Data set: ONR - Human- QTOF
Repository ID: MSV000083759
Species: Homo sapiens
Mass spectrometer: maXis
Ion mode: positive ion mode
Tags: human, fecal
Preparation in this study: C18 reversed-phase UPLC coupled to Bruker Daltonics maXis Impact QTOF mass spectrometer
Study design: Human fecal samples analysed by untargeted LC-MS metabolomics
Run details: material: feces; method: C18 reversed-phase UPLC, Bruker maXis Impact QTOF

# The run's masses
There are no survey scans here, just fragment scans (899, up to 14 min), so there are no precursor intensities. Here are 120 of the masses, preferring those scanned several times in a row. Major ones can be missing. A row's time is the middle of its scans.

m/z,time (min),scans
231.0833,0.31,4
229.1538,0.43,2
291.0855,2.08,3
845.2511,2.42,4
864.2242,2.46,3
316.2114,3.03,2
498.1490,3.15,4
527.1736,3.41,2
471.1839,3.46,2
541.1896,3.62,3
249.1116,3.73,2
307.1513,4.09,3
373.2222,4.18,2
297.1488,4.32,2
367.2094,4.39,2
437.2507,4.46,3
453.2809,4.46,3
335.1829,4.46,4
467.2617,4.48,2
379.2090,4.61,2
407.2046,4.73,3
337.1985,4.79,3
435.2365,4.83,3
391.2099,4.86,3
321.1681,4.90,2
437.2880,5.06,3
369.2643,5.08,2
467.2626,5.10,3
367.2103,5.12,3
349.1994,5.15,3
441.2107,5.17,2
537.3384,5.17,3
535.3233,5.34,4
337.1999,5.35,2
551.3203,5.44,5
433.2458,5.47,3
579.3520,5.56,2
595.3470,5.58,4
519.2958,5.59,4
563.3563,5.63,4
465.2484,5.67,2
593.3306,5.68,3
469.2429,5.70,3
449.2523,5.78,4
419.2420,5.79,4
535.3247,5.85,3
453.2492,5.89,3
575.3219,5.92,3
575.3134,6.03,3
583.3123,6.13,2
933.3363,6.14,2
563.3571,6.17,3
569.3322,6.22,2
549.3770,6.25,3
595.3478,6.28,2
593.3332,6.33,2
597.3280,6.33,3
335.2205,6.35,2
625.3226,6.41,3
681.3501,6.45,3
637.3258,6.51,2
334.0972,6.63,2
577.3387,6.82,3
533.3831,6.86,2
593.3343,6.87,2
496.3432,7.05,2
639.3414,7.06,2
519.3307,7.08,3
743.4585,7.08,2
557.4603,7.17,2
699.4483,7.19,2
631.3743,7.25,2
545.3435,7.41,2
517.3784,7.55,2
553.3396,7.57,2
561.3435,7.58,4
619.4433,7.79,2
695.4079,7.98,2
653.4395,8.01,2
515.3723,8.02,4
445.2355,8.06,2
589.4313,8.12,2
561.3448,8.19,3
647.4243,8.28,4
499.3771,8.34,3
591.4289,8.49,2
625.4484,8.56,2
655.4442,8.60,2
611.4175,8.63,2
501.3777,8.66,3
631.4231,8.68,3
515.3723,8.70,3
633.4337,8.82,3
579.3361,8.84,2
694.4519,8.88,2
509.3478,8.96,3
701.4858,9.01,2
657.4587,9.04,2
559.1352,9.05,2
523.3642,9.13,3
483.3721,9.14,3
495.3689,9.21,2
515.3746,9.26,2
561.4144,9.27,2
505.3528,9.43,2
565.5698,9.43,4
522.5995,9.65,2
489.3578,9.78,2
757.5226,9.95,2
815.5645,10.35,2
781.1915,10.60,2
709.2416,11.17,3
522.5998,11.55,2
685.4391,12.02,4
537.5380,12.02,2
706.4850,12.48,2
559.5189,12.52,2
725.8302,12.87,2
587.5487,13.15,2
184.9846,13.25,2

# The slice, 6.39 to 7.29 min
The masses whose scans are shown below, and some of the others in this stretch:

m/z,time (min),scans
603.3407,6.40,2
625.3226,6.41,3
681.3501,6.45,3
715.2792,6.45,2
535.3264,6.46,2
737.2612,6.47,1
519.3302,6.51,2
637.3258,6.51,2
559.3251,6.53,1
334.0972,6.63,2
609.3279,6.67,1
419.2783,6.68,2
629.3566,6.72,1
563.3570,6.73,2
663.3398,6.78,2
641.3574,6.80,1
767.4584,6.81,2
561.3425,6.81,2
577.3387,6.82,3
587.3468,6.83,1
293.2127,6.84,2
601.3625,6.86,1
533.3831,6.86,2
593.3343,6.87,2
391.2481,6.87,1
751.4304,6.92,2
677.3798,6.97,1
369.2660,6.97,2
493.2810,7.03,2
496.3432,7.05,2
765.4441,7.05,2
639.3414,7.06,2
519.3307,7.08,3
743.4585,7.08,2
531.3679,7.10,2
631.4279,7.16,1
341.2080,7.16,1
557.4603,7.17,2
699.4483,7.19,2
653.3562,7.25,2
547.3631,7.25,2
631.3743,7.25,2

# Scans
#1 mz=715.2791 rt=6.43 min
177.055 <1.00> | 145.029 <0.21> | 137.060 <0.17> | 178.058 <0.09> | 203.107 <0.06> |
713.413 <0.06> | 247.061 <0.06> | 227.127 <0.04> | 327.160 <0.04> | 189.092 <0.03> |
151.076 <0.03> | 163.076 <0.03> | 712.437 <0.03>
C40H43O12+; most likely C40H42O12 as [M+H]+. No structure assigned. Confidence 0.87. Class: Dibenzylbutane lignans.
Peaks:
327.160 C20H23O4+
247.061 C13H11O5+
227.127 C12H19O4+
203.107 C13H15O2+
177.055 C10H9O3+
145.029 C9H5O2+
137.060 C8H9O2+

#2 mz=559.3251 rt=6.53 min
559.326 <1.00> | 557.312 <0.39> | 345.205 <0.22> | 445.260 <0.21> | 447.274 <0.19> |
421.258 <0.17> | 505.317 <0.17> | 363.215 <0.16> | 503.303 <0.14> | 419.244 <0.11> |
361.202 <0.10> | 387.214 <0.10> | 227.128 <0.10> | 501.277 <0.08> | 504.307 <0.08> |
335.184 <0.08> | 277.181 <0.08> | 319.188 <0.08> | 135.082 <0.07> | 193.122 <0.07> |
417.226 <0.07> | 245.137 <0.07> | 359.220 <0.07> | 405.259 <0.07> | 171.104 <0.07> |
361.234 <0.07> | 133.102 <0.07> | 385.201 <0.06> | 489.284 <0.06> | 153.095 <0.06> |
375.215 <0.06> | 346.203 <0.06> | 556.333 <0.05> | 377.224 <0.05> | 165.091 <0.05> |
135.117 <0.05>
Formula candidates: C32H47O8+, score 0.17. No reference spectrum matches.

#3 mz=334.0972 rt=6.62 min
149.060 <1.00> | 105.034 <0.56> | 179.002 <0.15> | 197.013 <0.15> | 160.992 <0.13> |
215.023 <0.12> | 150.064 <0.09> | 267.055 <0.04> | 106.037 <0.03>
No confident formula. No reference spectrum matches.

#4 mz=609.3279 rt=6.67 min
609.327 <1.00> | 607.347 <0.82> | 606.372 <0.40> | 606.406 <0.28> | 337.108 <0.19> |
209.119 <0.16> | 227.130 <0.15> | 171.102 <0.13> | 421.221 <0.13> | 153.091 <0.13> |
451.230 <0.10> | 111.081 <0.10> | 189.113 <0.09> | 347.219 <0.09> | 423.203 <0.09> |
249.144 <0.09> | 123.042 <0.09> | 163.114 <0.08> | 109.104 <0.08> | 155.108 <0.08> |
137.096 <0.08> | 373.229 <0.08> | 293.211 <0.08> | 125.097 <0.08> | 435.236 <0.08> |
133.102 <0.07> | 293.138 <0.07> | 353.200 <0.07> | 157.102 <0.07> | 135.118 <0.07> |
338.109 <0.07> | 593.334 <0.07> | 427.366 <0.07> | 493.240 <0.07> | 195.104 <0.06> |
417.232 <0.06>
Small ions: 157.102 C12H13+, 135.118 C10H15+. No confident formula. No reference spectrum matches.

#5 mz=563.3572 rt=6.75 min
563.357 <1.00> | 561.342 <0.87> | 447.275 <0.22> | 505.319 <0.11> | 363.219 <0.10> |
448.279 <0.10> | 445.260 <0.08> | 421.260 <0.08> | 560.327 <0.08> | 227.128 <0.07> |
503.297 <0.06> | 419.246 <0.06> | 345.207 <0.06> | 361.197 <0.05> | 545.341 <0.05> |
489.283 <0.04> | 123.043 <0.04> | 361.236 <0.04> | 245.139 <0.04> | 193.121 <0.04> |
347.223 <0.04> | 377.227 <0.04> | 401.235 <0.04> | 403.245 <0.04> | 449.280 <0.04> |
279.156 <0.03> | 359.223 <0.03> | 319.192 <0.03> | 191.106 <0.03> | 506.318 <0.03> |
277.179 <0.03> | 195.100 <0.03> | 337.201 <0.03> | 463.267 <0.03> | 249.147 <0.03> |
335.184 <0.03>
Formula candidates: C30H52NaO8+, score 0.14. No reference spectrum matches.

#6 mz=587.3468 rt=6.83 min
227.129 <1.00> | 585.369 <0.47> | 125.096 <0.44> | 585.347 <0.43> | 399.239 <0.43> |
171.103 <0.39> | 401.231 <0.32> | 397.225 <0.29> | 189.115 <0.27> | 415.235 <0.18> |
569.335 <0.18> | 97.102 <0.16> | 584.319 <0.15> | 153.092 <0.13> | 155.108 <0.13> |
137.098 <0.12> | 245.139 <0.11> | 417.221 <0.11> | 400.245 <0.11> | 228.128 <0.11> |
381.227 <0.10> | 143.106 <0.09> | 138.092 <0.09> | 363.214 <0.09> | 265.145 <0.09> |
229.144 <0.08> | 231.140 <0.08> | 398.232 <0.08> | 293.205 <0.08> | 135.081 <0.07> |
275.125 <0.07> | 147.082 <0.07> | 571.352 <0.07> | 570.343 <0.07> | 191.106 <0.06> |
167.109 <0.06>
Best ion formula, uncertain: C30H51O11+.
Peaks:
569.335 C30H49O10+ (loss of H2O)
415.235 C21H35O8+
399.239 C21H35O7+
397.225 C21H33O7+
381.227 C21H33O6+
363.214 C21H31O5+
265.145 C15H21O4+
245.139 C12H21O5+
231.140 C15H19O2+
229.144 C12H21O4+
227.129 C12H19O4+
191.106 C12H15O2+
171.103 C9H15O3+
155.108 C9H15O2+
153.092 C9H13O2+
147.082 C10H11O+
143.106 C8H15O2+
137.098 C9H13O+
135.081 C9H11O+
125.096 C8H13O+
97.102 C7H13+

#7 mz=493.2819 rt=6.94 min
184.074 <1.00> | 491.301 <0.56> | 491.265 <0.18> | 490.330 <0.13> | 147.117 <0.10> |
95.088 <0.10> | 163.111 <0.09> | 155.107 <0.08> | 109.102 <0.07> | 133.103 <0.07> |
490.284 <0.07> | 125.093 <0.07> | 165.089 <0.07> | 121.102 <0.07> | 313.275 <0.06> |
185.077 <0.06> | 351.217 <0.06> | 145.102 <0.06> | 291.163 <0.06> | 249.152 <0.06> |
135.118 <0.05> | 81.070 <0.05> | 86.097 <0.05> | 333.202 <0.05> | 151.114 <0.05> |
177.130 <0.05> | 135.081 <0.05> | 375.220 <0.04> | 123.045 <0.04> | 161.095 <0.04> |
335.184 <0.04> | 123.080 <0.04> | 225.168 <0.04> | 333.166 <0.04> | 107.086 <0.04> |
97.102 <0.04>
Small ions: 145.102 C11H13+, 135.118 C10H15+, 121.102 C9H13+, 95.088 C7H11+, 86.097 C5H12N+. No confident formula. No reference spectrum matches.

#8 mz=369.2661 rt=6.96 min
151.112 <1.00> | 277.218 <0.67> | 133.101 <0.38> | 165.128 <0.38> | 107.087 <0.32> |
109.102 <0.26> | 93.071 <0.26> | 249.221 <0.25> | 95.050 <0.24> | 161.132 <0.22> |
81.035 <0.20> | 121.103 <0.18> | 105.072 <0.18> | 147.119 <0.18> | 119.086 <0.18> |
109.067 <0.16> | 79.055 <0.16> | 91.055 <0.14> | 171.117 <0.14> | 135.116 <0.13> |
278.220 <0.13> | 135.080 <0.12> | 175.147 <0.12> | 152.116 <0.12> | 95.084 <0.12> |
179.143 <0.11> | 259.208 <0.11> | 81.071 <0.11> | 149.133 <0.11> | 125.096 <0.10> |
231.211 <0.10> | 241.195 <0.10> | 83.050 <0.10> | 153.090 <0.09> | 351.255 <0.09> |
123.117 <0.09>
Likely the lipid MG 18:3;O (C21H36O5, [M+H]+). Confidence 0.73.
Peaks:
351.255 C21H35O4+ (loss of H2O)
277.218 C18H29O2+ (loss of C3H8O3)
259.208 C18H27O+
249.221 C17H29O+
241.195 C18H25+
231.211 C17H27+
179.143 C12H19O+
175.147 C13H19+
171.117 C13H15+
165.128 C11H17O+
161.132 C12H17+
153.090 C9H13O2+
151.112 C10H15O+
149.133 C11H17+
147.119 C11H15+
135.116 C10H15+
135.080 C9H11O+
133.101 C10H13+
125.096 C8H13O+
123.117 C9H15+
121.103 C9H13+
119.086 C9H11+
109.102 C8H13+
107.087 C8H11+
105.072 C8H9+
95.084 C7H11+
95.050 C6H7O+
93.071 C7H9+
91.055 C7H7+
83.050 C5H7O+
81.071 C6H9+
81.035 C5H5O+
79.055 C6H7+

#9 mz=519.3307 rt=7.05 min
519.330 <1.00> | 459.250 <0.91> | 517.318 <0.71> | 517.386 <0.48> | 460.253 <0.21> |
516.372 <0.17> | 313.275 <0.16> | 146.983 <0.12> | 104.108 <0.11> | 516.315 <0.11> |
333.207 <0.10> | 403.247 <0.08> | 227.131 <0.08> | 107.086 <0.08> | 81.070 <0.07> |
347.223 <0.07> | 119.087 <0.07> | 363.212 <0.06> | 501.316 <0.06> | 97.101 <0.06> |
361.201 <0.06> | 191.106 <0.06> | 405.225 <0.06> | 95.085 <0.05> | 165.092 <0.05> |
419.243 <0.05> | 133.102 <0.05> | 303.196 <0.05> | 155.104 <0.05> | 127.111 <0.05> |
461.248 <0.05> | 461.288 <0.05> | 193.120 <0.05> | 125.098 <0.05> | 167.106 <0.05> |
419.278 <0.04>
Small ions: 125.098 C8H13O+, 107.086 C8H11+, 104.108 C5H14NO+, 97.101 C7H13+. No confident formula. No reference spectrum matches.

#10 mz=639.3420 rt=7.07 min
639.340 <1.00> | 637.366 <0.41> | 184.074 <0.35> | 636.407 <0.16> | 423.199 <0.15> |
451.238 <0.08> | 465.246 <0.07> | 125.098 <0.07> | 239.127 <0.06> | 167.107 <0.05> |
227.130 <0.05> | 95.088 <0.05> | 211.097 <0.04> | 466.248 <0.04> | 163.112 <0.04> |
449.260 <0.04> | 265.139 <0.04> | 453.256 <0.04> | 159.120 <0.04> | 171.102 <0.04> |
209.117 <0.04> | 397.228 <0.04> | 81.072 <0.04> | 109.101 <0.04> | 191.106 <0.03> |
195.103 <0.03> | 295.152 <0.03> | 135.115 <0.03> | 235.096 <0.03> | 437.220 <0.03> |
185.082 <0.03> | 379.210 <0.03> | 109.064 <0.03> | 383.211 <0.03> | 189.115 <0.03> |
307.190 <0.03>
Small ions: 125.098 C8H13O+, 81.072 C6H9+. No confident formula. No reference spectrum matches.

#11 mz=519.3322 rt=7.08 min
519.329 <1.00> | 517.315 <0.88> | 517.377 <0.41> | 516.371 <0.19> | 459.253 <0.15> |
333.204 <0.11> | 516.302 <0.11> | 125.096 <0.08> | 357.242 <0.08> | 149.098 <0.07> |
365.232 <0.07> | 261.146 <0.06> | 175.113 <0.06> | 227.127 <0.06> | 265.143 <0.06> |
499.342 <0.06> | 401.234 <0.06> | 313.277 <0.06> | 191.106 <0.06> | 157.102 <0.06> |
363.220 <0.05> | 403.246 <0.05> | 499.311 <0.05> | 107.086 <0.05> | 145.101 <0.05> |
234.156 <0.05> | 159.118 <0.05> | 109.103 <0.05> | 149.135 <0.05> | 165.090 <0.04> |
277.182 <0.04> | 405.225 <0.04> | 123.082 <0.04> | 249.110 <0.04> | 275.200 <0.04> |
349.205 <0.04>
Small ions: 109.103 C8H13+, 107.086 C8H11+. No confident formula. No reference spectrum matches.

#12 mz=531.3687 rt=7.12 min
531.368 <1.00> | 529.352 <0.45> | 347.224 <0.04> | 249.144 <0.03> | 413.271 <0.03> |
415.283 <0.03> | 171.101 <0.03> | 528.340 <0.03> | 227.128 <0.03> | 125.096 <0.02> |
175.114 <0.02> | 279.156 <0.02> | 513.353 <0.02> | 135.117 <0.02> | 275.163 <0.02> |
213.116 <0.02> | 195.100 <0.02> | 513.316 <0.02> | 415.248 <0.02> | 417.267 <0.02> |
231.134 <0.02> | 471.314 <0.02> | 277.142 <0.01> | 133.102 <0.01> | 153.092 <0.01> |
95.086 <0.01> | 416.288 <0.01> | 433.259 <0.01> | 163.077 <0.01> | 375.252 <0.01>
Best ion formula, uncertain: C30H52NaO6+. A better scan would help confirm this.

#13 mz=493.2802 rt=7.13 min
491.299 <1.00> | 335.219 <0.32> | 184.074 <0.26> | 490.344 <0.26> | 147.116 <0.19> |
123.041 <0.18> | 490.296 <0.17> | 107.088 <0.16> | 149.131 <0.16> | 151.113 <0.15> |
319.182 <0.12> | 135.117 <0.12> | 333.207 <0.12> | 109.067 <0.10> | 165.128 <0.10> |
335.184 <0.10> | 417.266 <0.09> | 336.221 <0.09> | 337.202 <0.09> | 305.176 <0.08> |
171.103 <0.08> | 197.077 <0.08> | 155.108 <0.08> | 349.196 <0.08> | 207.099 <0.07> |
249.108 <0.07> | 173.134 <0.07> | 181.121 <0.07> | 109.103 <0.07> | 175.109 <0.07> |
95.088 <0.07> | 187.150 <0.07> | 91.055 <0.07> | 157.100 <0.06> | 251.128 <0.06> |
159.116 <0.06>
Small ions: 109.103 C8H13+, 109.067 C7H9O+. No confident formula. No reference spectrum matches.

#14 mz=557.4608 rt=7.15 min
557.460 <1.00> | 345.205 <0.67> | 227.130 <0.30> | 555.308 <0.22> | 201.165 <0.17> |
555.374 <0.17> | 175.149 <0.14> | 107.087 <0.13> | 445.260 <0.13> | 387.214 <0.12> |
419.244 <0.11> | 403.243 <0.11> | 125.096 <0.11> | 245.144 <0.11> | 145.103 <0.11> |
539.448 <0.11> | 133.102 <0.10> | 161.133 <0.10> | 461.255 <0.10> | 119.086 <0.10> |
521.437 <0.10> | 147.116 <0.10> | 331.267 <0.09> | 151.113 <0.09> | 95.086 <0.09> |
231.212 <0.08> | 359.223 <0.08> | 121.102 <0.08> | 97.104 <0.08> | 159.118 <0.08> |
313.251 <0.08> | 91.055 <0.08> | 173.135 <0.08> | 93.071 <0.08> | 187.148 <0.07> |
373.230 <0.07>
Best ion formula, uncertain: C36H61O4+. A better scan would help confirm this. Confidence 0.75.
Peaks:
557.460 C36H61O4+ precursor
539.448 C36H59O3+ (loss of H2O)
521.437 C36H57O2+ (loss of 2 H2O)
359.223 C22H31O4+
345.205 C21H29O4+
331.267 C22H35O2+
313.251 C22H33O+
231.212 C17H27+
227.130 C12H19O4+
201.165 C15H21+
187.148 C14H19+
175.149 C13H19+
161.133 C12H17+
159.118 C12H15+
151.113 C10H15O+
147.116 C11H15+
145.103 C11H13+
133.102 C10H13+
125.096 C8H13O+
121.102 C9H13+
119.086 C9H11+
107.087 C8H11+
95.086 C7H11+
93.071 C7H9+
91.055 C7H7+

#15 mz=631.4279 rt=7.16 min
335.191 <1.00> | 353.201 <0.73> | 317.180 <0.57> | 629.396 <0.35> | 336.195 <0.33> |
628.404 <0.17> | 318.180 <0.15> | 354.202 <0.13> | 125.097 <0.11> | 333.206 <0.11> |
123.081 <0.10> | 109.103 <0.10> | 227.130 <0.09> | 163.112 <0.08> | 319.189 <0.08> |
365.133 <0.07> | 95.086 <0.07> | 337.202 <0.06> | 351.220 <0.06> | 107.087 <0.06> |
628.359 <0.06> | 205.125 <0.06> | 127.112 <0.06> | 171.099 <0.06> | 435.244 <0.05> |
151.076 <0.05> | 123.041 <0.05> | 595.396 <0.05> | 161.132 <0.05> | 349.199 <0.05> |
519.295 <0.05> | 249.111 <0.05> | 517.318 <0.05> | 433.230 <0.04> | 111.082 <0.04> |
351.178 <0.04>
Small ions: 109.103 C8H13+, 107.087 C8H11+, 95.086 C7H11+. No confident formula. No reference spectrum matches.

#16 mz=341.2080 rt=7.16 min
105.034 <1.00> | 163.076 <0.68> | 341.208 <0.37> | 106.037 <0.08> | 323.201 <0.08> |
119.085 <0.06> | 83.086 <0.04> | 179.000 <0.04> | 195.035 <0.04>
Formula candidates: C17H29N2O5+, score 0.68. Top candidate: [M+H]+ of C17H28N2O5. Under C17H29N2O5+: fragment formulas: 163.076 C10H11O2+, 119.085 C9H11+, 105.034 C7H5O+, 83.086 C6H11+. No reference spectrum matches.

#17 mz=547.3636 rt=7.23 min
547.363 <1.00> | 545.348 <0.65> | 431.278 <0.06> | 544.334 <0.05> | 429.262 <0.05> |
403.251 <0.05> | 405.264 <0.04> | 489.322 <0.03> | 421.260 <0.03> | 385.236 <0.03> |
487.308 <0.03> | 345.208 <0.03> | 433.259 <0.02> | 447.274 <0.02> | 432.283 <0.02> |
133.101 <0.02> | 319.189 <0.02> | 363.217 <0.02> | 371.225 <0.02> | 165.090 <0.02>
Best ion formula, uncertain: C30H52NaO7+. A better scan would help confirm this.

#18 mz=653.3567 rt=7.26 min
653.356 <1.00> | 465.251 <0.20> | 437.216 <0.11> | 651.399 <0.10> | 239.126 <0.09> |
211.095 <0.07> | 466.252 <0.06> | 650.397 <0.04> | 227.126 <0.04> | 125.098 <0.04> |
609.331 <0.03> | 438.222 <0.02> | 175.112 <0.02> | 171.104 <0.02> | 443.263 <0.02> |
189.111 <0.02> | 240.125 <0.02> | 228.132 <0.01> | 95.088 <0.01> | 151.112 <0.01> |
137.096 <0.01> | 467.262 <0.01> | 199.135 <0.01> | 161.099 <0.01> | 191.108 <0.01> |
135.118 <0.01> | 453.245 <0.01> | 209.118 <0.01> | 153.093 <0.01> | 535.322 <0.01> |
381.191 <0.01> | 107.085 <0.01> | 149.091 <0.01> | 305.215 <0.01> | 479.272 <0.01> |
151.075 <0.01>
Best ion formula, uncertain: C32H54NaO12+. Confidence 0.57.
Peaks:
653.356 C32H54NaO12+ precursor
305.215 C19H29O3+
209.118 C12H17O3+
199.135 C11H19O3+
191.108 C12H15O2+
189.111 C9H17O4+
171.104 C9H15O3+
153.093 C9H13O2+
151.112 C10H15O+
151.075 C9H11O2+
137.096 C9H13O+
135.118 C10H15+
125.098 C8H13O+
95.088 C7H11+

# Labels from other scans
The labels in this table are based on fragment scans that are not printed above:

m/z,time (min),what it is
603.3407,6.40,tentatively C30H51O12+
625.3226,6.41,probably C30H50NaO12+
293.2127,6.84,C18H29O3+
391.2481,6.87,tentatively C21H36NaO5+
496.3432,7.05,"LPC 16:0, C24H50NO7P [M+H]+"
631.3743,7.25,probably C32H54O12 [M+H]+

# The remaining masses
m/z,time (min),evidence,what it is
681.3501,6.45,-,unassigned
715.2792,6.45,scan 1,probably C40H42O12 [M+H]+
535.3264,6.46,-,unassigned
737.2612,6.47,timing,probably [M+Na]+ of the molecule that gives 715.2792 (C40H42O12)
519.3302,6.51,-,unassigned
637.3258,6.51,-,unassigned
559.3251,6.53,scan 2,unassigned
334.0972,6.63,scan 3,unassigned
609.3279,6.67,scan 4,unassigned
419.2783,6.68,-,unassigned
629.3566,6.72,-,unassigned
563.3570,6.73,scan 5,unassigned
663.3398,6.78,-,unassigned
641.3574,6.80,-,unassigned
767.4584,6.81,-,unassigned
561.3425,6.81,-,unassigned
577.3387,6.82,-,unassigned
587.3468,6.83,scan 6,tentatively C30H51O11+
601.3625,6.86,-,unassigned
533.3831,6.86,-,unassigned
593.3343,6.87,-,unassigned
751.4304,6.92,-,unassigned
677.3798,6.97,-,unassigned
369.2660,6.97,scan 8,"likely MG 18:3;O, C21H36O5 [M+H]+"
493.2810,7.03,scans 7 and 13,unassigned
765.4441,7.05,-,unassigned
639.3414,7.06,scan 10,unassigned
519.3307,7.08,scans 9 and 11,unassigned
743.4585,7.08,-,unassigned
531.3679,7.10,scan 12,tentatively C30H52NaO6+
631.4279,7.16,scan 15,unassigned
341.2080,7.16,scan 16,unassigned
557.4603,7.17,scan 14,tentatively C36H61O4+
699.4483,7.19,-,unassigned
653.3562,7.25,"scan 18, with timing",probably [M+Na]+ of the molecule that gives 631.3743 (C32H54O12)
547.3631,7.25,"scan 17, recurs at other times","tentatively C30H52NaO7+ (perhaps background, or a peak's tail)"

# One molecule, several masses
- At 6.45 min, 2 masses probably come from one molecule, C40H42O12: 715.2792 [M+H]+ and 737.2612 [M+Na]+.
- At 7.25 min, 2 masses probably come from one molecule, C32H54O12: 631.3743 [M+H]+ and 653.3562 [M+Na]+.